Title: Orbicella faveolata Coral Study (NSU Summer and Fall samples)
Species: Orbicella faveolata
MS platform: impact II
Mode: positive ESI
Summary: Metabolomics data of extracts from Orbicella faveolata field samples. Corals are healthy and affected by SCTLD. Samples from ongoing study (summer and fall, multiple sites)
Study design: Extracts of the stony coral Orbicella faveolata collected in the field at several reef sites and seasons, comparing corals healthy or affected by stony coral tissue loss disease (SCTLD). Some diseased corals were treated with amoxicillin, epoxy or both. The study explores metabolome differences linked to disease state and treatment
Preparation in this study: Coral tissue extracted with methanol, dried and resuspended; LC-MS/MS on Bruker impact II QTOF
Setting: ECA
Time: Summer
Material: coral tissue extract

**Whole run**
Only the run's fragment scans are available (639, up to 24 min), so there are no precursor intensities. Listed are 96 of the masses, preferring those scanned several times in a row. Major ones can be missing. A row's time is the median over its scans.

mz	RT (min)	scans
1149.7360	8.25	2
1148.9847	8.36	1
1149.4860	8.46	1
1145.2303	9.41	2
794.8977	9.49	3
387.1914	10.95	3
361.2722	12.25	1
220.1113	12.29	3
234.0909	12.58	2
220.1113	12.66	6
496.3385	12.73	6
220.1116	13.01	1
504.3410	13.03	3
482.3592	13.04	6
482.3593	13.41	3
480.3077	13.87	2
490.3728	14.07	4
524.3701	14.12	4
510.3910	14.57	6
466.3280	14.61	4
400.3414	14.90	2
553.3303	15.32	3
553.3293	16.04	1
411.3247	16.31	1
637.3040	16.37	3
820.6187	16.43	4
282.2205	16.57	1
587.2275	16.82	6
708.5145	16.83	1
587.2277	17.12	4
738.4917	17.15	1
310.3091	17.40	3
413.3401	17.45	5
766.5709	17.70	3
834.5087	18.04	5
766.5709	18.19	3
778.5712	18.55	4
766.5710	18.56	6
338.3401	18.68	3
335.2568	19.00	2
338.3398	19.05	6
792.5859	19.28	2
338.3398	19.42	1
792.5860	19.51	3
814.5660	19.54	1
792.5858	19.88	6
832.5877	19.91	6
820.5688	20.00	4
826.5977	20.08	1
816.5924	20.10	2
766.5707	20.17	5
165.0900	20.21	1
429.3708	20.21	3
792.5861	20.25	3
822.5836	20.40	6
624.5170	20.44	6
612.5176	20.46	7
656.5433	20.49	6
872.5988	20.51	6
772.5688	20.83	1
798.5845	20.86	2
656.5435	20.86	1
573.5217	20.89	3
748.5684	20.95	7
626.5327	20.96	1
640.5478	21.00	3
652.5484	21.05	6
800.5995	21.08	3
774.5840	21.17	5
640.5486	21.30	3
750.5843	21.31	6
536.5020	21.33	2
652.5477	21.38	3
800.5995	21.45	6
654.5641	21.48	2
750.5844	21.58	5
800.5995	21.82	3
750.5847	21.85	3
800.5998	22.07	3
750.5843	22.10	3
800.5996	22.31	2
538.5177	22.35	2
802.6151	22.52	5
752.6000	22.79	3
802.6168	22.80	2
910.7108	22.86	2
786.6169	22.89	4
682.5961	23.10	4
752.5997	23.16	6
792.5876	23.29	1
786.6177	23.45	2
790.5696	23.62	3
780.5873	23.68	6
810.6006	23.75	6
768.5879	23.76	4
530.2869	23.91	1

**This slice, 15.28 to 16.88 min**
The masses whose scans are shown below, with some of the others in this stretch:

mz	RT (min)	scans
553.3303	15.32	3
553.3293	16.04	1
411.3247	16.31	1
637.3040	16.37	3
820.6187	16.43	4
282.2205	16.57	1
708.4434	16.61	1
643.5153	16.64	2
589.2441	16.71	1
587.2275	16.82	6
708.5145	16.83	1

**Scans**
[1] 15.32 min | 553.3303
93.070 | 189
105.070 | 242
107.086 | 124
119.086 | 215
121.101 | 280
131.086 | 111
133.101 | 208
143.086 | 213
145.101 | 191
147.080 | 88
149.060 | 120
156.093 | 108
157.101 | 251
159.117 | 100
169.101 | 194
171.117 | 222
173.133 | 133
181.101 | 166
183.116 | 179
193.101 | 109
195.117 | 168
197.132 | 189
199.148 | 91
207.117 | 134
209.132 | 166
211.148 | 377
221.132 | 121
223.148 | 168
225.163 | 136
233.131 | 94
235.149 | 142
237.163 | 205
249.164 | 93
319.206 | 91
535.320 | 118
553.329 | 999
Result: Mass differences fit H2O to 535.320. Candidate ion formulas, none certain: C37H45O4+ 0.54. Top candidate: [M+H]+ of C37H44O4. If C37H45O4+: assigned product ions: 535.320 C37H43O3+, 319.206 C23H27O+, 249.164 C19H21+, 237.163 C18H21+, 235.149 C18H19+, 233.131 C18H17+, 225.163 C17H21+, 223.148 C17H19+, 221.132 C17H17+, 211.148 C16H19+, 209.132 C16H17+, 207.117 C16H15+, 199.148 C15H19+, 197.132 C15H17+, 195.117 C15H15+, 193.101 C15H13+, 183.116 C14H15+, 181.101 C14H13+, 173.133 C13H17+, 171.117 C13H15+, 169.101 C13H13+, 159.117 C12H15+, 157.101 C12H13+, 149.060 C9H9O2+, 147.080 C10H11O+, 145.101 C11H13+, 143.086 C11H11+, 133.101 C10H13+, 131.086 C10H11+, 121.101 C9H13+, 119.086 C9H11+, 107.086 C8H11+, 105.070 C8H9+, 93.070 C7H9+.

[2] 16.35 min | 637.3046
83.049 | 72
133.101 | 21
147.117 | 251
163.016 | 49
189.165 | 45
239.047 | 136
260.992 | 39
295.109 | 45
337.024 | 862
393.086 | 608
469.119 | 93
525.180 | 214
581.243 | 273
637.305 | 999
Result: Tentatively CC(C)(C)c1ccc(OP2(=O)OCC3(CO2)COP(=O)(Oc2ccc(C(C)(C)C)cc2C(C)(C)C)OC3)c(C(C)(C)C)c1 (C33H50O8P2, [M+H]+). (p = 0.64).
Possible structures for C33H50O8P2 [M+H]+ (probability):
- 0.64 CC(C)(C)c1ccc(OP2(=O)OCC3(CO2)COP(=O)(Oc2ccc(C(C)(C)C)cc2C(C)(C)C)OC3)c(C(C)(C)C)c1
- 0.36 none of these
Assigned peaks:
- 83.049: C5H7O+
- 147.117: C11H15+
- 163.016: C5H8O4P+
- 189.165: C14H21+
- 239.047: C11H12O4P+
- 260.992: C5H11O8P2+
- 295.109: C15H20O4P+
- 393.086: C15H23O8P2+
- 469.119: C21H27O8P2+ (loss of C12H24)
- 525.180: C25H35O8P2+ (loss of C8H16)
- 581.243: C29H43O8P2+ (loss of C4H8)
- 637.305: C33H51O8P2+ precursor

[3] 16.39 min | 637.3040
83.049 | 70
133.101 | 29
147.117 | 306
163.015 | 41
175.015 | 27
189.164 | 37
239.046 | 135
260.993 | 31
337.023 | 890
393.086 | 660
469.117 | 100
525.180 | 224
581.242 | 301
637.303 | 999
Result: Tentatively CC(C)(C)c1ccc(OP2(=O)OCC3(CO2)COP(=O)(Oc2ccc(C(C)(C)C)cc2C(C)(C)C)OC3)c(C(C)(C)C)c1 (C33H50O8P2, [M+H]+). (p = 0.63).
Possible structures for C33H50O8P2 [M+H]+ (probability):
- 0.63 CC(C)(C)c1ccc(OP2(=O)OCC3(CO2)COP(=O)(Oc2ccc(C(C)(C)C)cc2C(C)(C)C)OC3)c(C(C)(C)C)c1
- 0.37 none of these
Assigned peaks:
- 83.049: C5H7O+
- 147.117: C11H15+
- 163.015: C5H8O4P+
- 189.164: C14H21+
- 239.046: C11H12O4P+
- 337.023: C11H15O8P2+
- 393.086: C15H23O8P2+
- 469.117: C21H27O8P2+ (loss of C12H24)
- 525.180: C25H35O8P2+ (loss of C8H16)
- 581.242: C29H43O8P2+ (loss of C4H8)
- 637.303: C33H51O8P2+ precursor

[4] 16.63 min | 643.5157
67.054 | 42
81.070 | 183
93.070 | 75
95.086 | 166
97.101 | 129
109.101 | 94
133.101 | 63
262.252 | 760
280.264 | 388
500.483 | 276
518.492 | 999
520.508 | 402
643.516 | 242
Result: Ion C36H72N2O5P+, likely [M+H]+ of C36H71N2O5P; structure open. (p = 0.71).
Possible structures for C36H71N2O5P [M+H]+ (probability):
- 0.57 CCCCCCCCCC=CCCC=CC(O)C(COP(=O)(O)CCN)NC(=O)CCCCCCCCCCCCCCC
- 0.43 none of these
Assigned peaks:
- 67.054: C5H7+
- 81.070: C6H9+
- 93.070: C7H9+
- 95.086: C7H11+
- 97.101: C7H13+
- 109.101: C8H13+
- 133.101: C10H13+
- 262.252: C18H32N+
- 280.264: C18H34NO+
- 500.483: C34H62NO+
- 518.492: C34H64NO2+ (loss of C2H8NO3P)
- 520.508: C34H66NO2+ (loss of C2H6NO3P)
- 643.516: C36H72N2O5P+ precursor

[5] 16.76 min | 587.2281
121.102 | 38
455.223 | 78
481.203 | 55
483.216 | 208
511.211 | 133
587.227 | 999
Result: By mass alone: 121.102 C9H13+. Candidate ion formulas, none certain: C34H35O9+ 0.18.

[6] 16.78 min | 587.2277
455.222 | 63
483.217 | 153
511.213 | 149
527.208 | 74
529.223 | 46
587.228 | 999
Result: Best ion formula, uncertain: C25H40NaO14+. A better scan would help confirm this. (p = 0.73).
Assigned peaks:
- 511.213: C23H36NaO11+ (loss of C2H4O3)
- 527.208: C23H36NaO12+ (loss of C2H4O2)
- 529.223: C23H38NaO12+ (loss of C2H2O2)
- 587.228: C25H40NaO14+ precursor

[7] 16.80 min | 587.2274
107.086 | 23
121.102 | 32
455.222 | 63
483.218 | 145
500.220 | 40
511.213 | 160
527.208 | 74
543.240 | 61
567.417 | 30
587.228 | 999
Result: Best ion formula, uncertain: C25H40NaO14+. A better scan would help confirm this. (p = 0.64).
Assigned peaks:
- 107.086: C8H11+
- 121.102: C9H13+
- 483.218: C22H36NaO10+ (loss of C3H4O4)
- 500.220: C22H37NaO11+•
- 511.213: C23H36NaO11+ (loss of C2H4O3)
- 527.208: C23H36NaO12+ (loss of C2H4O2)
- 543.240: C24H40NaO12+ (loss of CO2)
- 587.228: C25H40NaO14+ precursor

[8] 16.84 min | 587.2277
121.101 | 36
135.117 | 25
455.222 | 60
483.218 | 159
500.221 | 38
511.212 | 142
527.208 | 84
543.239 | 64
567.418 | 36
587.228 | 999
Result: Best ion formula, uncertain: C25H40NaO14+. A better scan would help confirm this. (p = 0.65).
Assigned peaks:
- 121.101: C9H13+
- 135.117: C10H15+
- 483.218: C22H36NaO10+ (loss of C3H4O4)
- 500.221: C22H37NaO11+•
- 511.212: C23H36NaO11+ (loss of C2H4O3)
- 527.208: C23H36NaO12+ (loss of C2H4O2)
- 543.239: C24H40NaO12+ (loss of CO2)
- 587.228: C25H40NaO14+ precursor

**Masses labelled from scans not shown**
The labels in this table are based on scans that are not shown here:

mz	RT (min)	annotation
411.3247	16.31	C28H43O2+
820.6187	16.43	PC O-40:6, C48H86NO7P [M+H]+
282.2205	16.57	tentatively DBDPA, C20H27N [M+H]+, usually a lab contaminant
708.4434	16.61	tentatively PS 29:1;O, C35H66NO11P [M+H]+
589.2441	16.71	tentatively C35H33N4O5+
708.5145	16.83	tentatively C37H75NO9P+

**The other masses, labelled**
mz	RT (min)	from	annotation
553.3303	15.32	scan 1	unknown
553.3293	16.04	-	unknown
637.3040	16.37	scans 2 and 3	tentatively CC(C)(C)c1ccc(OP2(=O)OCC3(CO2)COP(=O)(Oc2ccc(C(C)(C)C)cc2C(C)(C)C)OC3)c(C(C)(C)C)c1, C33H50O8P2 [M+H]+, usually a lab contaminant
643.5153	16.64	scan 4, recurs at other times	probably C36H71N2O5P [M+H]+ (perhaps background, or a peak's tail)
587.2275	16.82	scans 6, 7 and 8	tentatively C25H40NaO14+